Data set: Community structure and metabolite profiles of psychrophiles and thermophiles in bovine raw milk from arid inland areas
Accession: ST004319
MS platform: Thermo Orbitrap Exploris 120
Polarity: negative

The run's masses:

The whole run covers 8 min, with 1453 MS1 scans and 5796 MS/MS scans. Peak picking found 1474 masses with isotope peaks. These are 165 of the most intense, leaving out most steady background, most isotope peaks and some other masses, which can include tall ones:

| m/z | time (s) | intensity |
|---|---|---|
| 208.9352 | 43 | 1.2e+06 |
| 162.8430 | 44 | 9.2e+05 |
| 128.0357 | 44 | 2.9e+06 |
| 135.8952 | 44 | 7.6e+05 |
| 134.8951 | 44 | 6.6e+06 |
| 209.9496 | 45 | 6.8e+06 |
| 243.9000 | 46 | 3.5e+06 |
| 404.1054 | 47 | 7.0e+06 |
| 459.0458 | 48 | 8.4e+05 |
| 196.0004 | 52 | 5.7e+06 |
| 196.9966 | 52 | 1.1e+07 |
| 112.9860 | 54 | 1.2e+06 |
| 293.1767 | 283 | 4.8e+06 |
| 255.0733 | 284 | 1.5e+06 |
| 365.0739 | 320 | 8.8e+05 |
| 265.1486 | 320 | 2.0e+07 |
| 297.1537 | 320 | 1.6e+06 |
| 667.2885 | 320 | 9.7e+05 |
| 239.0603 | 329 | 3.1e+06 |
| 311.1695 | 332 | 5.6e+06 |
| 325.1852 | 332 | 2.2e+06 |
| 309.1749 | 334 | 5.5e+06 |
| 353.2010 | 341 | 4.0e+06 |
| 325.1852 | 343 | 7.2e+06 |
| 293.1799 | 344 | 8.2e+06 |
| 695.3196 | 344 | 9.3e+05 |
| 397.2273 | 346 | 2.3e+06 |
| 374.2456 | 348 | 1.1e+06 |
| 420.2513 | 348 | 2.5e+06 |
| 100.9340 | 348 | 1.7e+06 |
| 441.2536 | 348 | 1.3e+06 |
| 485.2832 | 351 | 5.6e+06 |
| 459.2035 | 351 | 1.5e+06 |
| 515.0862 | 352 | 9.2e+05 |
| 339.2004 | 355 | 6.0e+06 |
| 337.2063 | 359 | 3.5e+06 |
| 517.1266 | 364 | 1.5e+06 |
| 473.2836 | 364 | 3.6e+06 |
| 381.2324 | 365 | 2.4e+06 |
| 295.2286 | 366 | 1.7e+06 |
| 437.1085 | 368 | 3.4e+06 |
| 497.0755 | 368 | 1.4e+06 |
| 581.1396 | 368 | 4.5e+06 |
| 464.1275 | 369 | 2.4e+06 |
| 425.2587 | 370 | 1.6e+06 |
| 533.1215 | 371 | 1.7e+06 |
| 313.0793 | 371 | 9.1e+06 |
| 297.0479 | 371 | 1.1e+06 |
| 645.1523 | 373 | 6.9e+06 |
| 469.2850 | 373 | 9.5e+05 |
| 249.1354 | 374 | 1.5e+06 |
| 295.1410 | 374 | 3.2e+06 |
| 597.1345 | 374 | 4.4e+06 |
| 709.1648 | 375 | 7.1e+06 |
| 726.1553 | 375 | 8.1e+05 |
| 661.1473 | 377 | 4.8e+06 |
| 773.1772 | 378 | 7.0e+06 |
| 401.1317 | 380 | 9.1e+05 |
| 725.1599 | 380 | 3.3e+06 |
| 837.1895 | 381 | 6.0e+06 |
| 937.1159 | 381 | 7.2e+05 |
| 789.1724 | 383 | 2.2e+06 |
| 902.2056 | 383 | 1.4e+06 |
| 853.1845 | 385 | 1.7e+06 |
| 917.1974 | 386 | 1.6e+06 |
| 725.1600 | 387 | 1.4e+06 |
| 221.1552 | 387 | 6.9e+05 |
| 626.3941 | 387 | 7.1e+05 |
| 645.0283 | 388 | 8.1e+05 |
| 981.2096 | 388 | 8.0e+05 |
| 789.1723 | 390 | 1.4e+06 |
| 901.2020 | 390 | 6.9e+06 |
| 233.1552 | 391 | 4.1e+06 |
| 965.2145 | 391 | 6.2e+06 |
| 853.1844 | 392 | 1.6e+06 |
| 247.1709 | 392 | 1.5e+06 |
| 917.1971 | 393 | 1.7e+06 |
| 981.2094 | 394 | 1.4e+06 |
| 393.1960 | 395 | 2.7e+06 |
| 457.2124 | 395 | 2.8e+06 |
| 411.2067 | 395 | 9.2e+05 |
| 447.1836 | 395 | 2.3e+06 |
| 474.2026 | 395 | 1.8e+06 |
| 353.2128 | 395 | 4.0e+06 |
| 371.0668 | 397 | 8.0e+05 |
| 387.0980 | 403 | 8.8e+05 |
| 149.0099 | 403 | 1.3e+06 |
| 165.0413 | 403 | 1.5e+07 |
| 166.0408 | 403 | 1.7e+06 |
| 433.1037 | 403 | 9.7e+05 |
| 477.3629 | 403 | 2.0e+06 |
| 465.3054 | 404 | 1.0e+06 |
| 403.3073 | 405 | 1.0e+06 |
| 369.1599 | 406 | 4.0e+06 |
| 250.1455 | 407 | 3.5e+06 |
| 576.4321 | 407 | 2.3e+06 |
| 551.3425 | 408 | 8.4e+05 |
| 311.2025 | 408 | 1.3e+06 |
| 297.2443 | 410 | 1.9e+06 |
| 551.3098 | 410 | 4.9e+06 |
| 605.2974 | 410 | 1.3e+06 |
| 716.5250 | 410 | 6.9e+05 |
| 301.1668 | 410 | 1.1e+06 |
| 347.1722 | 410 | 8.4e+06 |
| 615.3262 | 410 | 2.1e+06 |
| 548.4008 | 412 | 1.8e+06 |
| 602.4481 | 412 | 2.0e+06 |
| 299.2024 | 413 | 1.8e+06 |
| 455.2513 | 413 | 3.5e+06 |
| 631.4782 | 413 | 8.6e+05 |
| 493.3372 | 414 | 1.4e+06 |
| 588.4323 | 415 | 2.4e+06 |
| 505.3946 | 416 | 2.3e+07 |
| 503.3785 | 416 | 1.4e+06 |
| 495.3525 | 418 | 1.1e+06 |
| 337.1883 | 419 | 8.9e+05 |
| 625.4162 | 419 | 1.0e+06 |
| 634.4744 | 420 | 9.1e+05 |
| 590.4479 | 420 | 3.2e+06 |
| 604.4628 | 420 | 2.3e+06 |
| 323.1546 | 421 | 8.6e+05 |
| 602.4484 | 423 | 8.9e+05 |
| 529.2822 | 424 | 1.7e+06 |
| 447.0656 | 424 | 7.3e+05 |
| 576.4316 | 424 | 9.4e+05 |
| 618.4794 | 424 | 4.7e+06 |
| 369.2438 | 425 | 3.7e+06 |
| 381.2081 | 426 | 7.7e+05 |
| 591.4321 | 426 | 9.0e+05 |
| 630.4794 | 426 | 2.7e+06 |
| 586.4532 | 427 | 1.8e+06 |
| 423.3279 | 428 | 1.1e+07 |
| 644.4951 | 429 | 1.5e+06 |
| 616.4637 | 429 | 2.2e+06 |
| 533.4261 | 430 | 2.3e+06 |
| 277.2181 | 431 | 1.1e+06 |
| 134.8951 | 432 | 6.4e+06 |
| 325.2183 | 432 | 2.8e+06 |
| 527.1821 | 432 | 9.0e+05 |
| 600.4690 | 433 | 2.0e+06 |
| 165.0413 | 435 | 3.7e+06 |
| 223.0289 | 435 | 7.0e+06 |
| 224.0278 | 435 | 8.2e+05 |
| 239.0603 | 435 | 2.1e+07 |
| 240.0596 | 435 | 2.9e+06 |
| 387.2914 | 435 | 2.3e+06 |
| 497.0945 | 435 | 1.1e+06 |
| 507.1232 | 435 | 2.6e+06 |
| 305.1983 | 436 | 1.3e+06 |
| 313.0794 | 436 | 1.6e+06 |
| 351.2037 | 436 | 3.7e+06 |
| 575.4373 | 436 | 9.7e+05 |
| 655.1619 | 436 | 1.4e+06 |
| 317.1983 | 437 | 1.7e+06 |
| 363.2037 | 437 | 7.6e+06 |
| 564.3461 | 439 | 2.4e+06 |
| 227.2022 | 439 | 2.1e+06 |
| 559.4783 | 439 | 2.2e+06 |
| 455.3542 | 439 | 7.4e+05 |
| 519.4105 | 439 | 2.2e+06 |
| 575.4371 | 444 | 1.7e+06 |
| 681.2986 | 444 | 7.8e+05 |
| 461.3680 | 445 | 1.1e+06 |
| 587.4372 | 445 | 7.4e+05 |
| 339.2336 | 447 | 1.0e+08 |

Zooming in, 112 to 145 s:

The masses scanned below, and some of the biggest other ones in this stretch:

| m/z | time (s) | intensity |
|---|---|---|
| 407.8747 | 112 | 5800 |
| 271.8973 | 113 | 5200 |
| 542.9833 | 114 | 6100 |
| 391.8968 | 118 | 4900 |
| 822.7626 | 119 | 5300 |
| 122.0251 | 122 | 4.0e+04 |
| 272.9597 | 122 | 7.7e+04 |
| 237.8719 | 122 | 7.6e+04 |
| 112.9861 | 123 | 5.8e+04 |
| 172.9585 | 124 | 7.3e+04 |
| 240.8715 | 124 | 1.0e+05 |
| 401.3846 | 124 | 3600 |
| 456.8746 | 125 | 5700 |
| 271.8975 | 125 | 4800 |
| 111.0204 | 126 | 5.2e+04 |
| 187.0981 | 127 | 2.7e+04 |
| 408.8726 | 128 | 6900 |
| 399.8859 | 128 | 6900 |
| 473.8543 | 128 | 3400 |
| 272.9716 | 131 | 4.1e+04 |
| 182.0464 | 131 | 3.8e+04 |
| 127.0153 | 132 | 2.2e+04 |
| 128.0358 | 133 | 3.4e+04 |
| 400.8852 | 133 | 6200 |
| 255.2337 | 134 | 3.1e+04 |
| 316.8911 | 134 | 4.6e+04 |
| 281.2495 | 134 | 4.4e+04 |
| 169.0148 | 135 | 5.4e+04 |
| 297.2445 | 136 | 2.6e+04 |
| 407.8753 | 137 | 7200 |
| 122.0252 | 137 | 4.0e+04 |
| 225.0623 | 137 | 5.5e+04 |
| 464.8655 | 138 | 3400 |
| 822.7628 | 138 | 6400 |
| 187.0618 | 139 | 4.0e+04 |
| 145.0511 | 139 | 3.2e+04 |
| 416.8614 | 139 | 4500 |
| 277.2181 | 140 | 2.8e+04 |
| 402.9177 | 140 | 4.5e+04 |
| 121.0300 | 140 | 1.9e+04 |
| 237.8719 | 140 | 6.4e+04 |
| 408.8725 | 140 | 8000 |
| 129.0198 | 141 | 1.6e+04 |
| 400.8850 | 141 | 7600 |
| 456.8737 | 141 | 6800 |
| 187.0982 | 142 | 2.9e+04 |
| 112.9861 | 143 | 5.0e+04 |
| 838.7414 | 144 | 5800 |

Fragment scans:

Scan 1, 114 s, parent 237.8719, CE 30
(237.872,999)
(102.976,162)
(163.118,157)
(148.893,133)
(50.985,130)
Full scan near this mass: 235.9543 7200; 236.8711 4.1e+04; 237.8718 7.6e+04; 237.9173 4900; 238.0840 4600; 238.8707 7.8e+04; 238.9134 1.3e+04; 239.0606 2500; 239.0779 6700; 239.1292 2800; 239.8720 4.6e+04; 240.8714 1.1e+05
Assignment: Reads as inorganic or metal-containing ion.

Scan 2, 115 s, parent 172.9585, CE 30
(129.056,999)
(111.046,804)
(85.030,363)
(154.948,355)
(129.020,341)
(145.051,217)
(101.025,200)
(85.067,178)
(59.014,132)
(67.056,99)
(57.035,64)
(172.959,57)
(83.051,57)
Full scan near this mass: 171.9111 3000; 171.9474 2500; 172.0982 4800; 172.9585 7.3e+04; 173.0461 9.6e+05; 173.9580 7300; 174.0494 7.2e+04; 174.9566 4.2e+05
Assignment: Losses from the precursor: H2O to 154.948. The spectrum may be mixed.

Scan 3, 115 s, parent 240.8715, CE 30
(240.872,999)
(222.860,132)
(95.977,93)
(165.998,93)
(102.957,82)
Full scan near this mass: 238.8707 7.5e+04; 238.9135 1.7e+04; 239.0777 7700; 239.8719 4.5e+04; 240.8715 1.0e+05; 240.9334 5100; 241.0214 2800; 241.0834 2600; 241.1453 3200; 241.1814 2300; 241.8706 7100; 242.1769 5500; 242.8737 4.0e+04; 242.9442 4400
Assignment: Reads as inorganic or metal-containing ion.

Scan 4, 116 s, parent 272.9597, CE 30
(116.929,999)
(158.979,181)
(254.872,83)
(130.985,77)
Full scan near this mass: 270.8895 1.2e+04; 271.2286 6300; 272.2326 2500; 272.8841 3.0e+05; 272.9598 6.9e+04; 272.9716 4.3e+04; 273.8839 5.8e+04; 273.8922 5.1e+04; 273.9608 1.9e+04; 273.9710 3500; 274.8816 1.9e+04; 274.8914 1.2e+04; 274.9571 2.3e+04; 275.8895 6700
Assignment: Reads as inorganic or metal-containing ion. The spectrum may be mixed.

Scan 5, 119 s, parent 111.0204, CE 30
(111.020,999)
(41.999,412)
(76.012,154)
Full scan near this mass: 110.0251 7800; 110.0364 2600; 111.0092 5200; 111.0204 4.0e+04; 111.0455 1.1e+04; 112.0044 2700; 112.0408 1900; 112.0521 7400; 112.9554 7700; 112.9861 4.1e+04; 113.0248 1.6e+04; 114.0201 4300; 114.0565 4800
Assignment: Ion C4H3N2O2-, likely [M-H]- of C4H4N2O2; structure open. A better scan would help confirm this.
Assigned peaks:
  41.999 = CNO- loss of C3H3NO
  111.020 = C4H3N2O2- precursor
Candidates for C4H4N2O2 [M-H]-, with the chance of each:
  Uracil, O=c1cc[nH]c(=O)[nH]1, p=0.39
  4-methylidenepyrazolidine-3,5-dione, C=C1C(=O)NNC1=O, p=0.04
  none of these, p=0.57

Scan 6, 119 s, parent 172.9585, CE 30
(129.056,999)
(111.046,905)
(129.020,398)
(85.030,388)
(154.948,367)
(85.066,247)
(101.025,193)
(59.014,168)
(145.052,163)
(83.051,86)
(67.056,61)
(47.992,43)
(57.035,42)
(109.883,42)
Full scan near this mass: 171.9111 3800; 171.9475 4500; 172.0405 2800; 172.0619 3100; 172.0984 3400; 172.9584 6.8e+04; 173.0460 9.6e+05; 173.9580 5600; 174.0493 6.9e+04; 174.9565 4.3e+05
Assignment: Losses from the precursor: H2O to 154.948. The spectrum may be mixed.

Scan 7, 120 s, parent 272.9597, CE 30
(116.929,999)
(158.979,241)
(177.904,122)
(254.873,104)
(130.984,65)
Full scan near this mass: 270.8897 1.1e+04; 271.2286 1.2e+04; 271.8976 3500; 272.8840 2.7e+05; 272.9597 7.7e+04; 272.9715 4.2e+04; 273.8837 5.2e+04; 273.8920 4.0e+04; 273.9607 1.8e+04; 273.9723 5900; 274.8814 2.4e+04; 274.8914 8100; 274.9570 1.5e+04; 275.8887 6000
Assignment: Reads as inorganic or metal-containing ion. The spectrum may be mixed.

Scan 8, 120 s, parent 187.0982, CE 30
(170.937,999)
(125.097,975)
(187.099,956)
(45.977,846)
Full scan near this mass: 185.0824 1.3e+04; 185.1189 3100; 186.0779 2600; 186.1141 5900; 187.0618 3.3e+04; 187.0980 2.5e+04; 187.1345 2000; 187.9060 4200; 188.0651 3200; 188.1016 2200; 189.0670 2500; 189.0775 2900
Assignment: Ion C9H15O4-, likely [M-H]- of C9H16O4; structure open. The spectrum may be mixed.

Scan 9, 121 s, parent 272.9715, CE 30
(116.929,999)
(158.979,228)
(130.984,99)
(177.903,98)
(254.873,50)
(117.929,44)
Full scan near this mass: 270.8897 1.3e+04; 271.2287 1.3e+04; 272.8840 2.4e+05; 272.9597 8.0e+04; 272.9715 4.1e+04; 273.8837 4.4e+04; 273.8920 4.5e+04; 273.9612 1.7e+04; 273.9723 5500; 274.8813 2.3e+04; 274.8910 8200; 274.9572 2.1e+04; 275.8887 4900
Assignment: Reads as inorganic or metal-containing ion. The spectrum may be mixed.

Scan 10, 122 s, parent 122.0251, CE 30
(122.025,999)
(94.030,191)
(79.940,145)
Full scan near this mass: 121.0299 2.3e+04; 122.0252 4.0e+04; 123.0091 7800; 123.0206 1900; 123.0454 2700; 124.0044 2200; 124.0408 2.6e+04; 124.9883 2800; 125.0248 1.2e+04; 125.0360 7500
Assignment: Ion C6H4NO2-, likely [M-H]- of C6H5NO2; structure open. A better scan would help confirm this.
Assigned peaks:
  94.030 = C5H4NO- loss of CO
  122.025 = C6H4NO2- precursor

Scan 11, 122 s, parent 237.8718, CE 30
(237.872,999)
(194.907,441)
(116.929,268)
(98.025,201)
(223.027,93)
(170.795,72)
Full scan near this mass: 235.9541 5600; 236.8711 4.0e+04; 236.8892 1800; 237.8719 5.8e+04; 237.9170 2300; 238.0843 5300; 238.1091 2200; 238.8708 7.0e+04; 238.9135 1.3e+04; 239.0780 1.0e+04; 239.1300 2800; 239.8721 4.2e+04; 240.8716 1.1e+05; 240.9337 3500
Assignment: Reads as inorganic or metal-containing ion.

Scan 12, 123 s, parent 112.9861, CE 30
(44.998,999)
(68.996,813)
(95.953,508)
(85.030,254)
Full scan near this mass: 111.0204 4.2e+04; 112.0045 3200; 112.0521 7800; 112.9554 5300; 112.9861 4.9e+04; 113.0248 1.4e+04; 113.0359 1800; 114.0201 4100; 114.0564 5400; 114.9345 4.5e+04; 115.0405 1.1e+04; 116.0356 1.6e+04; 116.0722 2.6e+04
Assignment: Composition C2F3O2-; not identified further. Much of the strong signal is not assigned to this ion.

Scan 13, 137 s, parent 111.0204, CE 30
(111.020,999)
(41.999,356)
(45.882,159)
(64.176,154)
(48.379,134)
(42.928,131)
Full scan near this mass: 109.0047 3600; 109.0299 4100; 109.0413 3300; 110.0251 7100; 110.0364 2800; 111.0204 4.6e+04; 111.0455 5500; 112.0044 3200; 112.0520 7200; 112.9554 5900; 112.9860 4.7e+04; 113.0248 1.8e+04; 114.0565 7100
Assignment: Composition C4H3N2O2-; not identified further. A better scan would help confirm this.

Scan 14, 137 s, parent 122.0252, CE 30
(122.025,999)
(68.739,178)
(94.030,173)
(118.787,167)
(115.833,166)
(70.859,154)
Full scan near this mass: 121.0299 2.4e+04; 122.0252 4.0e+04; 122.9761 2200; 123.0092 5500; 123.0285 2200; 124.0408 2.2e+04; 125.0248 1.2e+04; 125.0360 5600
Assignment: Composition C6H4NO2-; not identified further. A better scan would help confirm this.

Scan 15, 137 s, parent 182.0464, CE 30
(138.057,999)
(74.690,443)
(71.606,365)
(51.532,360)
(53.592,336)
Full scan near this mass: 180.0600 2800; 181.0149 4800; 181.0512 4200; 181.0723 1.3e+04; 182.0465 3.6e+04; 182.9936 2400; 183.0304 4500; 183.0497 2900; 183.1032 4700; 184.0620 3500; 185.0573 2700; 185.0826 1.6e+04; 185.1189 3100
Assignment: Composition C8H8NO4-; not identified further. A better scan would help confirm this. Much of the strong signal is not assigned to this ion.

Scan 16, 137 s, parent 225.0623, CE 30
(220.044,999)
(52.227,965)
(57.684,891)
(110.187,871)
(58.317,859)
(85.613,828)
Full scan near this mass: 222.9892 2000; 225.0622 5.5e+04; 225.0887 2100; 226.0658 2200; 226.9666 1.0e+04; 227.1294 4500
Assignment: Composition C7H13O8-; not identified further. A better scan would help confirm this. Much of the strong signal is not assigned to this ion.

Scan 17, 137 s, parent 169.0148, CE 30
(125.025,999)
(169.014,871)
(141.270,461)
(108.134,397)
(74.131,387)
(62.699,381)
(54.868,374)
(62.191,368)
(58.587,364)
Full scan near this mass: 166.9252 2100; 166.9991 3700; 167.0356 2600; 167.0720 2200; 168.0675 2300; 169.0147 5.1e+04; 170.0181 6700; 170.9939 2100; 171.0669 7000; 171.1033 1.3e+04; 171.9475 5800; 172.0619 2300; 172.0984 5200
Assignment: Composition C7H5O5-; not identified further. A better scan would help confirm this. Much of the strong signal is not assigned to this ion.

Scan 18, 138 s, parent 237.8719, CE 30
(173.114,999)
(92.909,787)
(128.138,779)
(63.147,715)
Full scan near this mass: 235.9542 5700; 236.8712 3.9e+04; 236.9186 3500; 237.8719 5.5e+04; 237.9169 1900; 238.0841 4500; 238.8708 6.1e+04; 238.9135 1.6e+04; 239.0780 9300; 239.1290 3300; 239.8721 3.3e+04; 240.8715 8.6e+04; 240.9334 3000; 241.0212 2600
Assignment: Reads as inorganic or metal-containing ion. A better scan would help confirm this.

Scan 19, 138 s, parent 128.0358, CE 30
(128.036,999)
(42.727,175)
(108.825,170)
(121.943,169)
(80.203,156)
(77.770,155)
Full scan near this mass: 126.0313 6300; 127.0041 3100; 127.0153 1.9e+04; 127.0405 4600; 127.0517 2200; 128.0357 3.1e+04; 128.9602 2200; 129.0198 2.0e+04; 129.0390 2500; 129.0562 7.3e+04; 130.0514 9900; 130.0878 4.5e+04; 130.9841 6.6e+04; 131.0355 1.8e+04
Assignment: Tentative composition C5H6NO3-. A better scan would help confirm this.

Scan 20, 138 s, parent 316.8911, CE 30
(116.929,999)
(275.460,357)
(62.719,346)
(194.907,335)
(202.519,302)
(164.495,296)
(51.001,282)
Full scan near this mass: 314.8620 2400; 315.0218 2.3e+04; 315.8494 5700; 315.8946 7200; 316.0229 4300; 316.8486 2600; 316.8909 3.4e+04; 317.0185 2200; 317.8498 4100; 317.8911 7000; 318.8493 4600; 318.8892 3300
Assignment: Reads as inorganic or metal-containing ion. A better scan would help confirm this.

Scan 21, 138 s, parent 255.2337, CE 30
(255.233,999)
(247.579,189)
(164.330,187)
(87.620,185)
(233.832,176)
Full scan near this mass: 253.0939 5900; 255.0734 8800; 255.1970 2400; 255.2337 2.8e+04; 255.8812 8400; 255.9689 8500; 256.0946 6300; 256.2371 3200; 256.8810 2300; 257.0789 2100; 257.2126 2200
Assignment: Tentative composition C16H31O2-. A better scan would help confirm this. The spectrum may be mixed.

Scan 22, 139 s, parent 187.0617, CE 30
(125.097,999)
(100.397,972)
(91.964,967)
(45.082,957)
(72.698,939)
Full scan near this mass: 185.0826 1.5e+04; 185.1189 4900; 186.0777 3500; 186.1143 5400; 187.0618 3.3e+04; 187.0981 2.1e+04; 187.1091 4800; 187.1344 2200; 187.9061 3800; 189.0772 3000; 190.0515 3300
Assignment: Composition C8H11O5-; not identified further. A better scan would help confirm this. Much of the strong signal is not assigned to this ion.

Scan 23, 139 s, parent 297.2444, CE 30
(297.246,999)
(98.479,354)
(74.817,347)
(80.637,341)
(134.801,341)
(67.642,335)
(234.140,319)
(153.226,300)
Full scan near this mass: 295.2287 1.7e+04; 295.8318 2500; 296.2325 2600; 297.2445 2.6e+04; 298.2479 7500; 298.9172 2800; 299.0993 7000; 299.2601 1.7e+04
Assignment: Tentative composition C18H33O3-. A better scan would help confirm this. Much of the strong signal is not assigned to this ion.

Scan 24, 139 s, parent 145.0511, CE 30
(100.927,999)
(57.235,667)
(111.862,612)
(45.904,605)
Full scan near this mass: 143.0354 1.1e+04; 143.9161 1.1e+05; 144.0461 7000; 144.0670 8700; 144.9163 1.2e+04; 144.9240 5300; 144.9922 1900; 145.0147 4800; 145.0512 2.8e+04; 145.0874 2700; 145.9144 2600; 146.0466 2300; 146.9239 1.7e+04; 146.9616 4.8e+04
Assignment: Composition C6H9O4-; not identified further. Much of the strong signal is not assigned to this ion.

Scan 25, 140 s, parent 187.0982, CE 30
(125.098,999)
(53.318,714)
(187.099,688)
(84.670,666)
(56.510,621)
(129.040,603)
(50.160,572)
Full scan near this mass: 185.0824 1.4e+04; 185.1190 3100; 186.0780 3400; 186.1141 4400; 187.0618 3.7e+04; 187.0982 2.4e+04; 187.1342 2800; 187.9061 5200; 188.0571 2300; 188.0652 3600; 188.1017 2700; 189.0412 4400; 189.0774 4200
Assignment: Composition C9H15O4-; not identified further. A better scan would help confirm this. Much of the strong signal is not assigned to this ion. The spectrum may be mixed.

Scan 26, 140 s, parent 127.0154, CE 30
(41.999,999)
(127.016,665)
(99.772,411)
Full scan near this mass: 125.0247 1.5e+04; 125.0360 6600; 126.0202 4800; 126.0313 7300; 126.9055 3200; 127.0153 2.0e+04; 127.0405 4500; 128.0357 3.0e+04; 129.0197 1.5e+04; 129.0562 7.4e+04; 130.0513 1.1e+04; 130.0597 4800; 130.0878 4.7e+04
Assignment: Composition C4H3N2O3-; not identified further. A better scan would help confirm this.
Assigned peaks:
  41.999 = CNO- loss of C3H3NO2
  127.016 = C4H3N2O3- precursor
Candidates for C4H4N2O3 [M-H]-, with the chance of each:
  Barbituric acid, O=C1CC(=O)NC(=O)N1, p=0.32
  5-hydroxy-2-oxo-1,3-dihydroimidazole-4-carbaldehyde, O=Cc1[nH]c(=O)[nH]c1O, p=0.09
  5-hydroxy-1,4-dihydropyrazine-2,3-dione, O=c1[nH]cc(O)[nH]c1=O, p=0.05
  none of these, p=0.54

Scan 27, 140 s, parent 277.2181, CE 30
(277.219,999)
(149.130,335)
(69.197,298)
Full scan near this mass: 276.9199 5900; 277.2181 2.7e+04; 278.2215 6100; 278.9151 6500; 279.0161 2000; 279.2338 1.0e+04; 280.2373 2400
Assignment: Tentative composition C18H29O2-. A better scan would help confirm this.

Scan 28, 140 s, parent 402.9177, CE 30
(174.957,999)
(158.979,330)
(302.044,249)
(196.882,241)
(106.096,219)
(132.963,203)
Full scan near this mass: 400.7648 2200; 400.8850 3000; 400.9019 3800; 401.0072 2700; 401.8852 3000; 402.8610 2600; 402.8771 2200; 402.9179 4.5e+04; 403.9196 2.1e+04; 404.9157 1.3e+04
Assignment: Reads as inorganic or metal-containing ion.

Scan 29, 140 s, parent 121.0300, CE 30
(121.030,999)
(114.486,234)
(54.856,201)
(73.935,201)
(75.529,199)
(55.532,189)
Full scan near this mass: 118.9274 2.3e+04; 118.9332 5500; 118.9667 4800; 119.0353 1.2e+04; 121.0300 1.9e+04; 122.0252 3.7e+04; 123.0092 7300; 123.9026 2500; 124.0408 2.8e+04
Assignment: Composition C7H5O2-; not identified further. A better scan would help confirm this. Much of the strong signal is not assigned to this ion.

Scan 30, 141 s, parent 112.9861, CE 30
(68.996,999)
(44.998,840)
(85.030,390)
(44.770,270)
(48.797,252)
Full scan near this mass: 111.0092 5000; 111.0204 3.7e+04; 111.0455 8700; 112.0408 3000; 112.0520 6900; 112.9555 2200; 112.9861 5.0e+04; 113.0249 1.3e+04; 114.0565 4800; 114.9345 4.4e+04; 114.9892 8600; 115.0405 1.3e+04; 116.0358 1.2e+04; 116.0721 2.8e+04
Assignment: Likely Trifluoroacetic acid, O=C(O)C(F)(F)F (C2HF3O2, [M-H]-). Much of the strong signal is not assigned to this ion.

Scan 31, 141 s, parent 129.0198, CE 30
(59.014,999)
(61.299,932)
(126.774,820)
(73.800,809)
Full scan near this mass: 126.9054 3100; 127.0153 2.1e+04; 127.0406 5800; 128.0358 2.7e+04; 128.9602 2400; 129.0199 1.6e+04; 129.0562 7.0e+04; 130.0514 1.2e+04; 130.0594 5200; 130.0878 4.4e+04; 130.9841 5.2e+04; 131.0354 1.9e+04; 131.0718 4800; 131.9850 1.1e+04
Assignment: Composition C5H5O4-; not identified further. A better scan would help confirm this. The spectrum may be mixed.

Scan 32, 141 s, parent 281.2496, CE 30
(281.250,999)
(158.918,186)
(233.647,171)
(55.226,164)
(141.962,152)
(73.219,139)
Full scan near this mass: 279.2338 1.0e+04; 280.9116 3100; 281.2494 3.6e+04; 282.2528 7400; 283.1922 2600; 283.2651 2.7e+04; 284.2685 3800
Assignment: Composition C18H33O2-; not identified further. A better scan would help confirm this.

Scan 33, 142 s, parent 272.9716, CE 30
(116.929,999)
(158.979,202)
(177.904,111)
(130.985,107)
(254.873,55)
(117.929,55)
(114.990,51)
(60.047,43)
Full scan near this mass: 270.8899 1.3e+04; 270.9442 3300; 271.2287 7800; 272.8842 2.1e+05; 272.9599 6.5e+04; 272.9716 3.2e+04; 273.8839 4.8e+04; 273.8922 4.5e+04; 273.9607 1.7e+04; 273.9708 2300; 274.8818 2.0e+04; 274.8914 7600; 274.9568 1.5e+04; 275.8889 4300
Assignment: Reads as inorganic or metal-containing ion. The spectrum may be mixed.

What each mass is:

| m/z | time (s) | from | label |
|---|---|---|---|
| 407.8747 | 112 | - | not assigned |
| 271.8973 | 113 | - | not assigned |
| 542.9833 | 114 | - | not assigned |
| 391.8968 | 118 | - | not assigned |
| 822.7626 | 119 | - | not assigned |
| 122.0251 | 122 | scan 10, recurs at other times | probably C6H5NO2 [M-H]- (perhaps background, or a peak's tail) |
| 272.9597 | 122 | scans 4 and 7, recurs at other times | probably an inorganic or metal-containing ion (perhaps background, or a peak's tail) |
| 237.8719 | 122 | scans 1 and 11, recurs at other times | probably an inorganic or metal-containing ion (perhaps background, or a peak's tail) |
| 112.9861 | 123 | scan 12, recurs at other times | probably C2F3O2- (the spectrum may be mixed) (perhaps background, or a peak's tail) |
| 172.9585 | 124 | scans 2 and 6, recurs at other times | not assigned (perhaps background, or a peak's tail) |
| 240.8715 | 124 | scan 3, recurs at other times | probably an inorganic or metal-containing ion (perhaps background, or a peak's tail) |
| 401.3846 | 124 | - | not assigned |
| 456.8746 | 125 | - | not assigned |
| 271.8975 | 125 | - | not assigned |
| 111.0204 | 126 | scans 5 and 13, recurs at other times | probably C4H4N2O2 [M-H]- (perhaps background, or a peak's tail) |
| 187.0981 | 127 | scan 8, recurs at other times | probably C9H16O4 [M-H]- (the spectrum may be mixed) (perhaps background, or a peak's tail) |
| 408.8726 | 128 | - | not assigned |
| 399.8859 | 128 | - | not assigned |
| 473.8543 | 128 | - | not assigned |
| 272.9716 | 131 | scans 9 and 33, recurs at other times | probably an inorganic or metal-containing ion (perhaps background, or a peak's tail) |
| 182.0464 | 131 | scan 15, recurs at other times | probably C8H8NO4- (the spectrum may be mixed) (perhaps background, or a peak's tail) |
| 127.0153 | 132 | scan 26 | probably C4H3N2O3- |
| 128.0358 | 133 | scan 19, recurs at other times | tentatively C5H6NO3- (perhaps background, or a peak's tail) |
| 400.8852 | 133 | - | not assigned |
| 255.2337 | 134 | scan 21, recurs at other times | tentatively C16H31O2- (the spectrum may be mixed) (perhaps background, or a peak's tail) |
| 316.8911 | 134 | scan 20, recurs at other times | probably an inorganic or metal-containing ion (perhaps background, or a peak's tail) |
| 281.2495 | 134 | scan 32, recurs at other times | probably C18H33O2- (perhaps background, or a peak's tail) |
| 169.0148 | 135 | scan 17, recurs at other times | probably C7H5O5- (the spectrum may be mixed) (perhaps background, or a peak's tail) |
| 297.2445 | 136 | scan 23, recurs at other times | tentatively C18H33O3- (the spectrum may be mixed) (perhaps background, or a peak's tail) |
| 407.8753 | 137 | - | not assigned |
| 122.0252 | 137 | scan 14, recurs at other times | probably C6H4NO2- (perhaps background, or a peak's tail) |
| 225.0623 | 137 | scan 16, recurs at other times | probably C7H13O8- (the spectrum may be mixed) (perhaps background, or a peak's tail) |
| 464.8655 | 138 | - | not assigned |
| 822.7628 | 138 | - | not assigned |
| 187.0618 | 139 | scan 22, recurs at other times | probably C8H11O5- (the spectrum may be mixed) (perhaps background, or a peak's tail) |
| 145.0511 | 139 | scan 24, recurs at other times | probably C6H9O4- (the spectrum may be mixed) (perhaps background, or a peak's tail) |
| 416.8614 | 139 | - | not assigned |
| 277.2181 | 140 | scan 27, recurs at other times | tentatively C18H29O2- (perhaps background, or a peak's tail) |
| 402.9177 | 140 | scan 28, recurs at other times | probably an inorganic or metal-containing ion (perhaps background, or a peak's tail) |
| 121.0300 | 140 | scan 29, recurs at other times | probably C7H5O2- (the spectrum may be mixed) (perhaps background, or a peak's tail) |
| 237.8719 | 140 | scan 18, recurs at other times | probably an inorganic or metal-containing ion (perhaps background, or a peak's tail) |
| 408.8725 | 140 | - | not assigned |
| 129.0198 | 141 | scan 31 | probably C5H5O4- (the spectrum may be mixed) |
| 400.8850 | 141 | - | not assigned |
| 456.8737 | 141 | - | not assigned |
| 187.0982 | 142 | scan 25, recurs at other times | probably C9H15O4- (the spectrum may be mixed) (perhaps background, or a peak's tail) |
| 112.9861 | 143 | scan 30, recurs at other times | likely Trifluoroacetic acid, C2HF3O2 [M-H]- (the spectrum may be mixed), usually a lab contaminant (perhaps background, or a peak's tail) |
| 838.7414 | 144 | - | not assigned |